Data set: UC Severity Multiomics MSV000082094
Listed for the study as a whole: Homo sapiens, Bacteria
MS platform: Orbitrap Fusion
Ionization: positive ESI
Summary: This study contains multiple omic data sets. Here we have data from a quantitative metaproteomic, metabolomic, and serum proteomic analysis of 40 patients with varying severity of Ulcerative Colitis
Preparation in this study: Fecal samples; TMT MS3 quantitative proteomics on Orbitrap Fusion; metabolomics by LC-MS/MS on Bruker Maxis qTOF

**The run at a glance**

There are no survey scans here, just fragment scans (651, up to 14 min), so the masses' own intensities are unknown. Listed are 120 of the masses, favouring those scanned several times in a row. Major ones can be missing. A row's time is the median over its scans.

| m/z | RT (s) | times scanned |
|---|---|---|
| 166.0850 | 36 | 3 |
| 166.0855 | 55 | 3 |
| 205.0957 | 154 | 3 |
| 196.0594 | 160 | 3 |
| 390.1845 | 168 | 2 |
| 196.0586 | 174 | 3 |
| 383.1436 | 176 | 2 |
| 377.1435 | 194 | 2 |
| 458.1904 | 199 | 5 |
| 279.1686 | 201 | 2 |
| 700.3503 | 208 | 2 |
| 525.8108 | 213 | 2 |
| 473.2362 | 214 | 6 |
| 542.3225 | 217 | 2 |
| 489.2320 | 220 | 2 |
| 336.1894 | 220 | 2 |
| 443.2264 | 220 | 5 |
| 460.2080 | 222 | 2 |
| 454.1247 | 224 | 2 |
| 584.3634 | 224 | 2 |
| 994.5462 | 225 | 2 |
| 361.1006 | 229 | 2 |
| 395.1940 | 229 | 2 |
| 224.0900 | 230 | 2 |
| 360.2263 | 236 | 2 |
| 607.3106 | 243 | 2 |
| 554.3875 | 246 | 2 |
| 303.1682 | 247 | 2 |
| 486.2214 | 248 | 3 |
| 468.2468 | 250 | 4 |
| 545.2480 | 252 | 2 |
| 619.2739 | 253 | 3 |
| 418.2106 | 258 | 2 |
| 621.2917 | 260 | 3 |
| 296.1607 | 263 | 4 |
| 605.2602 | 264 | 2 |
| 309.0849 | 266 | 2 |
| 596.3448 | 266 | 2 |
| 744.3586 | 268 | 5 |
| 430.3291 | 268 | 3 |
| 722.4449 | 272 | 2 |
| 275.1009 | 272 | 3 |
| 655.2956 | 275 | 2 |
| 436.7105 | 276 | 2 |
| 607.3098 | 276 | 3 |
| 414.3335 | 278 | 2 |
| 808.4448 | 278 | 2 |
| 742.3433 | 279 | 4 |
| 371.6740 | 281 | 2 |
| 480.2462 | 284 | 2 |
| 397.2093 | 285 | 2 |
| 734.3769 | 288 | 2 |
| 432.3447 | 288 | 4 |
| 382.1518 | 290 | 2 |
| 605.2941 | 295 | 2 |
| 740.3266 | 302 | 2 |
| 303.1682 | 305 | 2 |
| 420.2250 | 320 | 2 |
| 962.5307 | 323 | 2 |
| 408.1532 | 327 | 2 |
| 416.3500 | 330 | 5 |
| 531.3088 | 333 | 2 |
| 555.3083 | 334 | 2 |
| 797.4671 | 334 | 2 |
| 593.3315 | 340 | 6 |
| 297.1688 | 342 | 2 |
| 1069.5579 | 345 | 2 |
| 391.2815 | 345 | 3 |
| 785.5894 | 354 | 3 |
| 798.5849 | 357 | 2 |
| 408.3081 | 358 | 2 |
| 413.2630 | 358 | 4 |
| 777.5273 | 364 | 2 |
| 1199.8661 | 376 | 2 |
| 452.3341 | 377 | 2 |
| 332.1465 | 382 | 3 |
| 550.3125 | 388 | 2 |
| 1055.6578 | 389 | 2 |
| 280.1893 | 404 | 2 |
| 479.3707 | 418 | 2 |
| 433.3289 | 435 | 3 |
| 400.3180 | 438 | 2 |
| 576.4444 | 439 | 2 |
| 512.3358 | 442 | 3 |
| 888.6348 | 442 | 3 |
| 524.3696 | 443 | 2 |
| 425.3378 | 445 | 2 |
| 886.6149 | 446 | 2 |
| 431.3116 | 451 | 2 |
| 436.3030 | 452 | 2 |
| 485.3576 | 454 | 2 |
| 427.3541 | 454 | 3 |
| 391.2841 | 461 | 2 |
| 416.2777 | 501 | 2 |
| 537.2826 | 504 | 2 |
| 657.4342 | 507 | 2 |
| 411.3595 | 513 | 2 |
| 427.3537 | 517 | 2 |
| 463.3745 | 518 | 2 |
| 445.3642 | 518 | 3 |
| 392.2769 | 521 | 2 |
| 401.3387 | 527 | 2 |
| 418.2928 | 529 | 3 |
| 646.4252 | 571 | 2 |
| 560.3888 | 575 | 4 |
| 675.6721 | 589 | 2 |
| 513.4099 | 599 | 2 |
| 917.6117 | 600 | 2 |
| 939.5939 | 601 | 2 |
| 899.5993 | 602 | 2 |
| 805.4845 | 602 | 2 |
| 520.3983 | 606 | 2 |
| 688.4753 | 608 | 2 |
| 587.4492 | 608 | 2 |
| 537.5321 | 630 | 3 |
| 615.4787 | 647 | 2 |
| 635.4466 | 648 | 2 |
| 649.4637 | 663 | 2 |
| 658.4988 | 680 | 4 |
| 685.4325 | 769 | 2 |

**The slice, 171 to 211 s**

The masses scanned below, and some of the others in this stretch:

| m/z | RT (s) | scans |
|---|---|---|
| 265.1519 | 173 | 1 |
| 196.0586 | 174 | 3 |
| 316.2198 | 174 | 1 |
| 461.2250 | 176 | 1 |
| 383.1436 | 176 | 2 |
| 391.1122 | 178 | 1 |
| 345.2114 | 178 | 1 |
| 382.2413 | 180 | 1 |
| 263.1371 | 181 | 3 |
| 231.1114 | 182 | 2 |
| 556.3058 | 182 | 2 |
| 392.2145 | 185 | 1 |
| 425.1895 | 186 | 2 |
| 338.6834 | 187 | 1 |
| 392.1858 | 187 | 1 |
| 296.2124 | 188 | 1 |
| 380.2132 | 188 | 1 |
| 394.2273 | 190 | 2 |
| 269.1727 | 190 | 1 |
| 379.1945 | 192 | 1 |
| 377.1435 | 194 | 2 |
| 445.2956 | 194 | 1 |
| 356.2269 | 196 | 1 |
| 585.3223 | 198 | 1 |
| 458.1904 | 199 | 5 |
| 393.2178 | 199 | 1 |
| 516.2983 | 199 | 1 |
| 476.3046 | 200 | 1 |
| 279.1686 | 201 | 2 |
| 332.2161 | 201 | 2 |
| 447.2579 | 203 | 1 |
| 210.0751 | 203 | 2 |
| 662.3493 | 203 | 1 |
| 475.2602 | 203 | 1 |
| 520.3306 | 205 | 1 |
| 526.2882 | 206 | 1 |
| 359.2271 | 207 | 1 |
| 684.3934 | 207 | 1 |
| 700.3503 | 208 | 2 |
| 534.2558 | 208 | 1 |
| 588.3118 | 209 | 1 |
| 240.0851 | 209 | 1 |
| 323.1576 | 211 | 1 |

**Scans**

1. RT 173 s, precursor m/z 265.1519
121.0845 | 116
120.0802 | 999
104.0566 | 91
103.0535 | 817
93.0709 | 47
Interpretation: Tentatively Phenylalanylvaline, CC(C)C(NC(=O)C(N)Cc1ccccc1)C(=O)O or a related isomer (C14H20N2O3, [M+H]+).
Assigned peaks:
- m/z 120.0802 C8H10N+
- m/z 103.0535 C8H7+

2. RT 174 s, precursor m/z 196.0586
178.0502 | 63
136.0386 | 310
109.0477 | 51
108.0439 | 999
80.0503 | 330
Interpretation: Likely N-Acetyl Mesalazine, CC(=O)Nc1ccc(O)c(C(=O)O)c1 (C9H9NO4, [M+H]+).
Assigned peaks:
- m/z 178.0502 C9H8NO3+
- m/z 136.0386 C7H6NO2+
- m/z 108.0439 C6H6NO+
- m/z 80.0503 C5H6N+
Possible structures for C9H9NO4 [M+H]+ (probability):
- N-Acetyl Mesalazine, CC(=O)Nc1ccc(O)c(C(=O)O)c1 (0.85)
- not listed (0.15)

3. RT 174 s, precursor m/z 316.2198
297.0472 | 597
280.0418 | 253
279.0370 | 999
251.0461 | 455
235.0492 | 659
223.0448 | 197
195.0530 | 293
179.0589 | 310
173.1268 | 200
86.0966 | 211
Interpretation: Tentative composition C15H30N3O4+. The call may need more than this one scan. Much of the strong signal is not assigned to this ion.

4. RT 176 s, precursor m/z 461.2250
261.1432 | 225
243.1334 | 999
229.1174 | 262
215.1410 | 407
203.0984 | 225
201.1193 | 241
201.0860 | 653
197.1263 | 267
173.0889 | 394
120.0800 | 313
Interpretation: By mass alone: 120.0800 C8H10N+.

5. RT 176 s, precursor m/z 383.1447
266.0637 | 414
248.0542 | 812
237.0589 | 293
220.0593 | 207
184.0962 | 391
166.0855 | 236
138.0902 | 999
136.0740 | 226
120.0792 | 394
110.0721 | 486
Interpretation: Tentative composition C14H27N2O8S+. The call may need more than this one scan.
Assigned peaks:
- m/z 220.0593 C11H10NO4+
- m/z 184.0962 C9H14NO3+
- m/z 166.0855 C9H12NO2+
- m/z 138.0902 C8H12NO+
- m/z 136.0740 C8H10NO+
- m/z 120.0792 C8H10N+

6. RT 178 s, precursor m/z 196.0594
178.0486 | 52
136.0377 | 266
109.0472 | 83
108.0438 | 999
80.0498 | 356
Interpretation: Composition C9H10NO4+; not identified further.
Assigned peaks:
- m/z 178.0486 C9H8NO3+
- m/z 136.0377 C7H6NO2+
- m/z 108.0438 C6H6NO+
- m/z 80.0498 C5H6N+

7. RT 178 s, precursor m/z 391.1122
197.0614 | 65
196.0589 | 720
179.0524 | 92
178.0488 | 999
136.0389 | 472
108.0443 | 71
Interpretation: Elutes with scan 2, and together they fit one molecule, C9H9NO4, as [M+H]+ there and [2M+H]+ here. That would make the ion C18H19N2O8+.
Assigned peaks:
- m/z 196.0589 C9H10NO4+
- m/z 178.0488 C9H8NO3+
- m/z 136.0389 C7H6NO2+
- m/z 108.0443 C6H6NO+

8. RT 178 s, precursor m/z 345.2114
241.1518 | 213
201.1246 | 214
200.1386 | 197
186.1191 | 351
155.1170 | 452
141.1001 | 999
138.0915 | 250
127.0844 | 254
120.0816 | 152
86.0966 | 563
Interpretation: Tentative composition C15H29N4O5+.
Assigned peaks:
- m/z 241.1518 C12H21N2O3+
- m/z 201.1246 C12H15N3+•
- m/z 200.1386 C9H18N3O2+
- m/z 155.1170 C8H15N2O+
- m/z 138.0915 C8H12NO+
- m/z 86.0966 C5H12N+
Possible structures for C15H28N4O5 [M+H]+ (probability):
- Asn-Ile-Val, CCC(C)C(NC(=O)C(N)CC(N)=O)C(=O)NC(C(=O)O)C(C)C (0.14)
- Leu-Asn-Val, CC(C)CC(N)C(=O)NC(CC(N)=O)C(=O)NC(C(=O)O)C(C)C (0.05)
- not listed (0.81)

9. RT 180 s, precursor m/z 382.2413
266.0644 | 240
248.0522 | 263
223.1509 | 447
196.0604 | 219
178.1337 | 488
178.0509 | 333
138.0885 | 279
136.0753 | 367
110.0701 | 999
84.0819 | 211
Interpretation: Tentative composition C18H32N5O4+.
Assigned peaks:
- m/z 178.1337 C10H16N3+
- m/z 138.0885 C6H10N4+•
- m/z 136.0753 C8H10NO+
- m/z 110.0701 C5H8N3+
Possible structures for C18H31N5O4 [M+H]+ (probability):
- CC(C)CC(NC(=O)C(CC(C)C)NC(=O)C(N)Cc1cnc[nH]1)C(=O)O (0.15)
- CC(C)CC(N)C(=O)NC(Cc1cnc[nH]1)C(=O)NC(CC(C)C)C(=O)O (0.10)
- CCC(C)C(NC(=O)C(N)Cc1cnc[nH]1)C(=O)NC(CC(C)C)C(=O)O (0.06)
- CCC(C)C(NC(=O)C(Cc1cnc[nH]1)NC(=O)C(N)CC(C)C)C(=O)O (0.05)
- CCC(C)C(NC(=O)C(NC(=O)C(N)Cc1cnc[nH]1)C(C)CC)C(=O)O (0.04)
- not listed (0.60)

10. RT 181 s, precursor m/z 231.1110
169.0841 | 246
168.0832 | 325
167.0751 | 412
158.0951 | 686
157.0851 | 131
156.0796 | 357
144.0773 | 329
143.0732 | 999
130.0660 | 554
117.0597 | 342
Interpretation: Composition C13H15N2O2+; not identified further. This scan alone may not settle the call.

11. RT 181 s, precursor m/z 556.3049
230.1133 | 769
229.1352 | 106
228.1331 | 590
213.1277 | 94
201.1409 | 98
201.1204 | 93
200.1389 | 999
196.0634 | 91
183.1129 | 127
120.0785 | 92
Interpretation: Likely formula C24H41N7O8 ([M+H]+, ion C24H42N7O8+).
Assigned peaks:
- m/z 228.1331 C10H18N3O3+
- m/z 213.1277 C15H17O+
- m/z 200.1389 C9H18N3O2+
- m/z 183.1129 C9H15N2O2+
Possible structures for C24H41N7O8 [M+H]+ (probability):
- CCC(C)C(NC(=O)C(N)CC(N)=O)C(=O)NC(C(=O)N1CCCC1C(=O)NC(CC(N)=O)C(=O)O)C(C)C (in silico) (0.14)
- CC(C)CC(NC(=O)C(N)CC(N)=O)C(=O)NC(C(=O)N1CCCC1C(=O)NC(CC(N)=O)C(=O)O)C(C)C (in silico) (0.05)
- CC(NC(=O)CN)C(=O)NC(C(=O)NC(C(=O)N1CCCC1C(=O)NC(CC(N)=O)C(=O)O)C(C)C)C(C)C (0.04)
- not listed (0.77)

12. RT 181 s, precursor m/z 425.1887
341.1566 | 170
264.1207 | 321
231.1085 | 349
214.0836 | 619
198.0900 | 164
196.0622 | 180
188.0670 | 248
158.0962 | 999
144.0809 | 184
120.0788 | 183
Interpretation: Tentative composition C20H29N2O8+. This scan alone may not settle the call.
Assigned peaks:
- m/z 341.1566 C17H25O7+
- m/z 264.1207 C14H18NO4+
- m/z 214.0836 C10H14O5+•
- m/z 198.0900 C13H12NO+
- m/z 196.0622 C12H8N2O+•
- m/z 158.0962 C11H12N+
- m/z 144.0809 C10H10N+
Possible structures for C20H28N2O8 [M+H]+ (probability):
- O=C(CNC(Cc1ccccc1)C(=O)N1CCCC1C(=O)O)C(O)C(O)C(O)CO (in silico) (0.12)
- not listed (0.88)

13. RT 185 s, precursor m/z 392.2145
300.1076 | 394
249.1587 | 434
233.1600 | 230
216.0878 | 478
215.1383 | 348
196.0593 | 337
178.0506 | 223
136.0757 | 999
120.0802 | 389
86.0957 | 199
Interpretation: By mass alone: 136.0757 C8H10NO+, 120.0802 C8H10N+, 86.0957 C5H12N+.

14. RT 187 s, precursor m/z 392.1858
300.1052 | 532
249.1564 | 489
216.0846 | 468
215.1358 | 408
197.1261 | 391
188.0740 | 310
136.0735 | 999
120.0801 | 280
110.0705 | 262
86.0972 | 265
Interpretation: By mass alone: 120.0801 C8H10N+, 86.0972 C5H12N+.

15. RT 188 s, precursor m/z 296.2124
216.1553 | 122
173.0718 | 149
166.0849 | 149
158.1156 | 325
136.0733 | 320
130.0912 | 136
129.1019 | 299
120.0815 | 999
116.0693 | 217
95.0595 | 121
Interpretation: By mass alone: 120.0815 C8H10N+, 95.0595 C5H7N2+.

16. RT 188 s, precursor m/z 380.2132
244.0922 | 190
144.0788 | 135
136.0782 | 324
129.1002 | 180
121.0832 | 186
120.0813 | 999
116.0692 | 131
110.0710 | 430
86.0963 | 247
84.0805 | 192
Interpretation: By mass alone: 120.0813 C8H10N+, 116.0692 C5H10NO2+, 86.0963 C5H12N+, 84.0805 C5H10N+.

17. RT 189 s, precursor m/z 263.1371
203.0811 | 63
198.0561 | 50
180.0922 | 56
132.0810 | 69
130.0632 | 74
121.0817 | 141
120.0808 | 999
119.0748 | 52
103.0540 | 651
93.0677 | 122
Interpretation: Likely formula C14H18N2O3 ([M+H]+, ion C14H19N2O3+).
Assigned peaks:
- m/z 203.0811 C11H11N2O2+
- m/z 132.0810 C9H10N+
- m/z 120.0808 C8H10N+
- m/z 103.0540 C8H7+

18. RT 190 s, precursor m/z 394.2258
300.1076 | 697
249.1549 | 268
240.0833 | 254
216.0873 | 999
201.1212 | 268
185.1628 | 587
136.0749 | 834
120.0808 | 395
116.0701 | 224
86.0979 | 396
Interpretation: By mass alone: 120.0808 C8H10N+, 116.0701 C5H10NO2+.

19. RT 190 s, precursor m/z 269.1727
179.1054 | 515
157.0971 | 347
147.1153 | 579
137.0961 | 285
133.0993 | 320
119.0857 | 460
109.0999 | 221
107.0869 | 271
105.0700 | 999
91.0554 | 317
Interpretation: Composition C15H25O4+; not identified further.
Assigned peaks:
- m/z 179.1054 C11H15O2+
- m/z 147.1153 C11H15+
- m/z 137.0961 C9H13O+
- m/z 119.0857 C9H11+
- m/z 109.0999 C8H13+
- m/z 105.0700 C8H9+
Possible structures for C15H24O4 [M+H]+ (probability):
- Deoxydihydro-artemisinin, CC1CCC2C(C)C(O)OC3OC4(C)CCC1C32O4 (0.06)
- CC1CCC2C(C)COC3OC4(C)CCC1C32OO4 (0.04)
- not listed (0.90)

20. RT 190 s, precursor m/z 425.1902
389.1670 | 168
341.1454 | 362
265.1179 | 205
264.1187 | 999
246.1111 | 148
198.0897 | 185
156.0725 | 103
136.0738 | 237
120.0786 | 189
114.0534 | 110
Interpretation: Likely formula C20H28N2O8 ([M+H]+, ion C20H29N2O8+). This scan alone may not settle the call.
Assigned peaks:
- m/z 389.1670 C20H25N2O6+
- m/z 341.1454 C16H23NO7+•
- m/z 265.1179 C13H17N2O4+
- m/z 246.1111 C14H16NO3+
- m/z 198.0897 C13H12NO+
- m/z 114.0534 C5H8NO2+
Possible structures for C20H28N2O8 [M+H]+ (probability):
- O=C(CNC(Cc1ccccc1)C(=O)N1CCCC1C(=O)O)C(O)C(O)C(O)CO (in silico) (0.16)
- O=C(O)C1CCCN1C(=O)C(Cc1ccccc1)NCC1(O)OC(CO)C(O)C1O (in silico) (0.03)
- not listed (0.81)

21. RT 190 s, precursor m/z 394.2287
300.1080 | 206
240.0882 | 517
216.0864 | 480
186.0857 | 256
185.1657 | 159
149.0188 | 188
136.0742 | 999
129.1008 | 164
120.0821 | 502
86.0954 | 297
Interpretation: By mass alone: 86.0954 C5H12N+.

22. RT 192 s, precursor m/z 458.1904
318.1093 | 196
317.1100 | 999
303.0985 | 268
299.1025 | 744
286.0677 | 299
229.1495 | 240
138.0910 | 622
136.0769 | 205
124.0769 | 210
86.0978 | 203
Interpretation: Tentative composition C23H28N3O7+. This scan alone may not settle the call.
Assigned peaks:
- m/z 317.1100 C16H17N2O5+
- m/z 299.1025 C16H15N2O4+
- m/z 138.0910 C8H12NO+

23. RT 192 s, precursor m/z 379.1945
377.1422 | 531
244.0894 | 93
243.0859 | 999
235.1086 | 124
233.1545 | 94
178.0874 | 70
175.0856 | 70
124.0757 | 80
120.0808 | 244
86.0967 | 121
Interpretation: By mass alone: 120.0808 C8H10N+, 86.0967 C5H12N+.

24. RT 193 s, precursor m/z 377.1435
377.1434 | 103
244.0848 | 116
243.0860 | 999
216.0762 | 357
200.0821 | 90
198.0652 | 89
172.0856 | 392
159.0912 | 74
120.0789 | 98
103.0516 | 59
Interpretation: Likely Riboflavin, Cc1cc2nc3c(=O)[nH]c(=O)nc-3n(CC(O)C(O)C(O)CO)c2cc1C (C17H20N4O6, [M+H]+).
Assigned peaks:
- m/z 377.1434 precursor
- m/z 244.0848 C16H10N3+
- m/z 216.0762 C11H10N3O2+
- m/z 198.0652 C11H8N3O+
- m/z 172.0856 C10H10N3+
- m/z 159.0912 C10H11N2+
Possible structures for C17H20N4O6 [M+H]+ (probability):
- Riboflavin, Cc1cc2nc3c(=O)[nH]c(=O)nc-3n(CC(O)C(O)C(O)CO)c2cc1C (0.89)
- not listed (0.11)

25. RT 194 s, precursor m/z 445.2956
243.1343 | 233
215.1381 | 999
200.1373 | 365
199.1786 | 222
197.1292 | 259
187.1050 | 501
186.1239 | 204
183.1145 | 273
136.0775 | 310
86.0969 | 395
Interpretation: By mass alone: 86.0969 C5H12N+.

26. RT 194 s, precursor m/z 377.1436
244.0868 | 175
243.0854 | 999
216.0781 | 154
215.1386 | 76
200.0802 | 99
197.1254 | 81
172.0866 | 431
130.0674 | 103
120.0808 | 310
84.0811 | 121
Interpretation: Likely Riboflavin, Cc1cc2nc3c(=O)[nH]c(=O)nc-3n(CC(O)C(O)C(O)CO)c2cc1C (C17H20N4O6, [M+H]+).
Assigned peaks:
- m/z 216.0781 C13H12O3+•
- m/z 200.0802 C11H10N3O+
- m/z 172.0866 C10H10N3+
- m/z 120.0808 C8H10N+
- m/z 84.0811 C5H10N+
Possible structures for C17H20N4O6 [M+H]+ (probability):
- Riboflavin, Cc1cc2nc3c(=O)[nH]c(=O)nc-3n(CC(O)C(O)C(O)CO)c2cc1C (0.82)
- not listed (0.18)

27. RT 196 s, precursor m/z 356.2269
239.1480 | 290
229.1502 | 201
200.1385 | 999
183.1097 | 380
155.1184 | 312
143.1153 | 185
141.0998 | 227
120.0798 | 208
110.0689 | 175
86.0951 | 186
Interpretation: By mass alone: 155.1184 C8H15N2O+, 86.0951 C5H12N+.

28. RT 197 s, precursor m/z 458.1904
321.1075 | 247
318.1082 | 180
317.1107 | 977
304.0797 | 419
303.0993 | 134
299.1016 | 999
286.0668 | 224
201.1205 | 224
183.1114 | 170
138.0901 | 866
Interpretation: Tentative composition C23H28N3O7+.
Assigned peaks:
- m/z 321.1075 C15H17N2O6+
- m/z 318.1082 C15H16N3O5+
- m/z 317.1107 C16H17N2O5+
- m/z 304.0797 C15H14NO6+
- m/z 303.0993 C20H15O3+
- m/z 299.1016 C16H15N2O4+
- m/z 286.0668 C10H12N3O7+
- m/z 183.1114 C9H15N2O2+
- m/z 138.0901 C8H12NO+

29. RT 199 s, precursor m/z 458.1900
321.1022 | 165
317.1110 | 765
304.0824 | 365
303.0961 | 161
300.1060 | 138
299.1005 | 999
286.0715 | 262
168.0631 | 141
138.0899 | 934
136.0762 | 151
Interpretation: Tentative composition C23H28N3O7+.
Assigned peaks:
- m/z 317.1110 C16H17N2O5+
- m/z 304.0824 C15H14NO6+
- m/z 303.0961 C15H15N2O5+
- m/z 299.1005 C16H15N2O4+
- m/z 286.0715 C15H12NO5+
- m/z 138.0899 C8H12NO+
- m/z 136.0762 C8H10NO+

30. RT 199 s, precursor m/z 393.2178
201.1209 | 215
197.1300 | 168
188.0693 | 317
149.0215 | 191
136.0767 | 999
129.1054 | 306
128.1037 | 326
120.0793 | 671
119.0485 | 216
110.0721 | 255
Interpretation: Unknown.

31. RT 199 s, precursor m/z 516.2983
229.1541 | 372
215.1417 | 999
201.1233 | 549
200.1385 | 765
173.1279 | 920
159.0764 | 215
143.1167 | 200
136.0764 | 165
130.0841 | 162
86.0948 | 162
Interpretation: By mass alone: 86.0948 C5H12N+.

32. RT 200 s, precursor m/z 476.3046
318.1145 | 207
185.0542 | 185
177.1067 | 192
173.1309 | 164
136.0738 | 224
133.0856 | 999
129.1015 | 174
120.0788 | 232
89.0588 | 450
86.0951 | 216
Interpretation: Tentative composition C20H46NO11+.
Assigned peaks:
- m/z 173.1309 C13H17+
- m/z 133.0856 C6H13O3+
- m/z 89.0588 C4H9O2+

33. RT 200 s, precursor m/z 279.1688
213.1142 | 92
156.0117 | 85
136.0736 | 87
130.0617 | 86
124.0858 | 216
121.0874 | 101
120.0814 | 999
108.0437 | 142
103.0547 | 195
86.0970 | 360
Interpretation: Tentatively H-Ile-Phe, CCC(C)C(N)C(=O)NC(Cc1ccccc1)C(=O)O or a related isomer (C15H22N2O3, [M+H]+).
Assigned peaks:
- m/z 120.0814 C8H10N+
- m/z 108.0437 C6H6NO+
- m/z 103.0547 C8H7+
- m/z 86.0970 C5H12N+

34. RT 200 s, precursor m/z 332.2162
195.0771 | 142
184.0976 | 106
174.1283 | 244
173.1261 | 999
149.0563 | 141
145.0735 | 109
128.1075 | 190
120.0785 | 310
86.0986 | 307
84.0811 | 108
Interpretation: Tentative composition C15H30N3O5+. The call may need more than this one scan. Much of the strong signal is not assigned to this ion.

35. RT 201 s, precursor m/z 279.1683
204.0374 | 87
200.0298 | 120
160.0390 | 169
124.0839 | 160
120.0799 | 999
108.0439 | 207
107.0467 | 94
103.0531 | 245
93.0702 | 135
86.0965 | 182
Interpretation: Likely formula C15H22N2O3 ([M+H]+, ion C15H23N2O3+).
Assigned peaks:
- m/z 120.0799 C8H10N+
- m/z 108.0439 C6H6NO+
- m/z 103.0531 C8H7+
- m/z 93.0702 C7H9+
- m/z 86.0965 C5H12N+

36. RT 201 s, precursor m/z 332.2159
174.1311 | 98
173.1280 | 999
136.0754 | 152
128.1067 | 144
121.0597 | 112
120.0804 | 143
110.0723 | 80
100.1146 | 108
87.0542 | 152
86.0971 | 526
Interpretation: Tentative composition C15H30N3O5+.
Assigned peaks:
- m/z 173.1280 C8H17N2O2+
- m/z 136.0754 C8H10NO+
- m/z 128.1067 C7H14NO+
- m/z 121.0597 C3H9N2O3+
- m/z 120.0804 C8H10N+
- m/z 87.0542 C3H7N2O+
- m/z 86.0971 C5H12N+
Possible structures for C15H29N3O5 [M+H]+ (probability):
- Ser-Leu-Leu, CC(C)CC(NC(=O)C(CC(C)C)NC(=O)C(N)CO)C(=O)O (0.19)
- Ser-Ile-Ile, CCC(C)C(NC(=O)C(NC(=O)C(N)CO)C(C)CC)C(=O)O (0.13)
- Ser-Ile-Leu, CCC(C)C(NC(=O)C(N)CO)C(=O)NC(CC(C)C)C(=O)O (0.05)
- Thr-Val-Ile, CCC(C)C(NC(=O)C(NC(=O)C(N)C(C)O)C(C)C)C(=O)O (0.04)
- Ser-Leu-Ile, CCC(C)C(NC(=O)C(CC(C)C)NC(=O)C(N)CO)C(=O)O (0.03)
- not listed (0.56)

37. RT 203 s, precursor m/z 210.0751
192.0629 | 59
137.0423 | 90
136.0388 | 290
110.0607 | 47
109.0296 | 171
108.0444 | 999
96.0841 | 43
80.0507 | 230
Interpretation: Tentative formulas, best first: C10H12NO4+, score 0.92. The first would be C10H11NO4 as [M+H]+. If C10H12NO4+: assigned product ions: 136.0388 C7H6NO2+, 110.0607 C6H8NO+, 108.0444 C6H6NO+.

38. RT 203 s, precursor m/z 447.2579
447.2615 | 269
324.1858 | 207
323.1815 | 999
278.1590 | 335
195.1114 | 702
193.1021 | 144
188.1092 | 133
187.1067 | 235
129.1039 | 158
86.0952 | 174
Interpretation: By mass alone: 86.0952 C5H12N+.

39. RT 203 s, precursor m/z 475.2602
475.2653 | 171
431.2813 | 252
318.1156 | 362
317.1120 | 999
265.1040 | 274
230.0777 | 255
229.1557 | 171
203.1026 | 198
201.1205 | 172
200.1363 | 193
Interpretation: Unassigned.

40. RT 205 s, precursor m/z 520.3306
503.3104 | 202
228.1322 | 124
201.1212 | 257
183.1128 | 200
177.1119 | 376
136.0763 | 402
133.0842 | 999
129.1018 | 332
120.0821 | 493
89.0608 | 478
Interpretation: Composition C22H50NO12+; not identified further. This scan alone may not settle the call.

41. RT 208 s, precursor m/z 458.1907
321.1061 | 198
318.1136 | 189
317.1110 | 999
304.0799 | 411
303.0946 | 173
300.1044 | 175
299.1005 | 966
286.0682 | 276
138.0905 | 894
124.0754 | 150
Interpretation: Tentative composition C23H28N3O7+.
Assigned peaks:
- m/z 321.1061 C15H17N2O6+
- m/z 317.1110 C16H17N2O5+
- m/z 304.0799 C15H14NO6+
- m/z 303.0946 C15H15N2O5+
- m/z 299.1005 C16H15N2O4+
- m/z 286.0682 C15H12NO5+
- m/z 138.0905 C8H12NO+
- m/z 124.0754 C7H10NO+

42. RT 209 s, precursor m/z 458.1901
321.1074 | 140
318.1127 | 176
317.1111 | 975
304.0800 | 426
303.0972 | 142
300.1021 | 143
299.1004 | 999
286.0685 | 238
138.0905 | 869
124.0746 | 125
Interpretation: Tentative composition C23H28N3O7+.
Assigned peaks:
- m/z 321.1074 C15H17N2O6+
- m/z 317.1111 C16H17N2O5+
- m/z 304.0800 C15H14NO6+
- m/z 303.0972 C15H15N2O5+
- m/z 299.1004 C16H15N2O4+
- m/z 286.0685 C15H12NO5+
- m/z 138.0905 C8H12NO+
- m/z 124.0746 C7H10NO+

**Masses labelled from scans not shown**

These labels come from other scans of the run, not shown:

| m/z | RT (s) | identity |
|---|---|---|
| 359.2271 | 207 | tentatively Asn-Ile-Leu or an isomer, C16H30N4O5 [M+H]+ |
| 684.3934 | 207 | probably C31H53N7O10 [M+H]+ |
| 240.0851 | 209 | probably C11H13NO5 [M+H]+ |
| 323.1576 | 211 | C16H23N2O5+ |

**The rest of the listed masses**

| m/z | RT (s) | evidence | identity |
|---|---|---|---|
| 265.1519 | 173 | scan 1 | tentatively Phenylalanylvaline or an isomer, C14H20N2O3 [M+H]+ |
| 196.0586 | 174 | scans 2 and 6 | likely N-Acetyl Mesalazine, C9H9NO4 [M+H]+ |
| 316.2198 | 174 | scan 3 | tentatively C15H30N3O4+ (the spectrum may be mixed) |
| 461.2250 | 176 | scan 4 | not assigned |
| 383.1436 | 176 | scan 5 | tentatively C14H27N2O8S+ |
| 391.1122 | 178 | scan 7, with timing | probably [2M+H]+ of the molecule that gives 196.0586 (likely N-Acetyl Mesalazine) |
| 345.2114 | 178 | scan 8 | tentatively C15H29N4O5+ |
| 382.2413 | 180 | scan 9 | tentatively C18H32N5O4+ |
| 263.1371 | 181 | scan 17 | probably C14H18N2O3 [M+H]+ |
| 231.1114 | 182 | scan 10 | probably C13H15N2O2+ |
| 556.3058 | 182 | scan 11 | probably C24H41N7O8 [M+H]+ |
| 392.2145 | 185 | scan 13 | not assigned |
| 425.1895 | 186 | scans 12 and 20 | probably C20H28N2O8 [M+H]+ |
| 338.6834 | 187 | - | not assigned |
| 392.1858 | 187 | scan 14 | not assigned |
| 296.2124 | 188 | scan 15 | not assigned |
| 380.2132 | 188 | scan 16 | not assigned |
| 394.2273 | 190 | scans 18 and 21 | not assigned |
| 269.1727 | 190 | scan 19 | C15H25O4+ |
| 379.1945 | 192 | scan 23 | not assigned |
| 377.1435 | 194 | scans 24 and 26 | likely Riboflavin, C17H20N4O6 [M+H]+ |
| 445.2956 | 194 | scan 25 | not assigned |
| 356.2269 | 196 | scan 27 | not assigned |
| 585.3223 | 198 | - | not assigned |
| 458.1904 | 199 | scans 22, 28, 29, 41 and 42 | tentatively C23H28N3O7+ |
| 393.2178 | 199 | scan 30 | not assigned |
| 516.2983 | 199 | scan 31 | not assigned |
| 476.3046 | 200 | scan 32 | tentatively C20H46NO11+ |
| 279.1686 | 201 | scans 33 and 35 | tentatively H-Ile-Phe or an isomer, C15H22N2O3 [M+H]+ |
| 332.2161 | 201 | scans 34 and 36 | tentatively C15H30N3O5+ (the spectrum may be mixed) |
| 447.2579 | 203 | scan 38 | not assigned |
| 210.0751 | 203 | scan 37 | not assigned |
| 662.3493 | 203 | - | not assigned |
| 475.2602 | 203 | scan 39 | not assigned |
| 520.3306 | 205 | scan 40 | probably C22H50NO12+ |
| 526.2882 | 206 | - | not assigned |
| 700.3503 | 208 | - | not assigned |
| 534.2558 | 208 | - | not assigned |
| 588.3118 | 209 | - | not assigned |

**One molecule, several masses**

- At 174 s, 2 masses probably come from one molecule, likely N-Acetyl Mesalazine (C9H9NO4): 196.0586 [M+H]+ and 391.1122 [2M+H]+.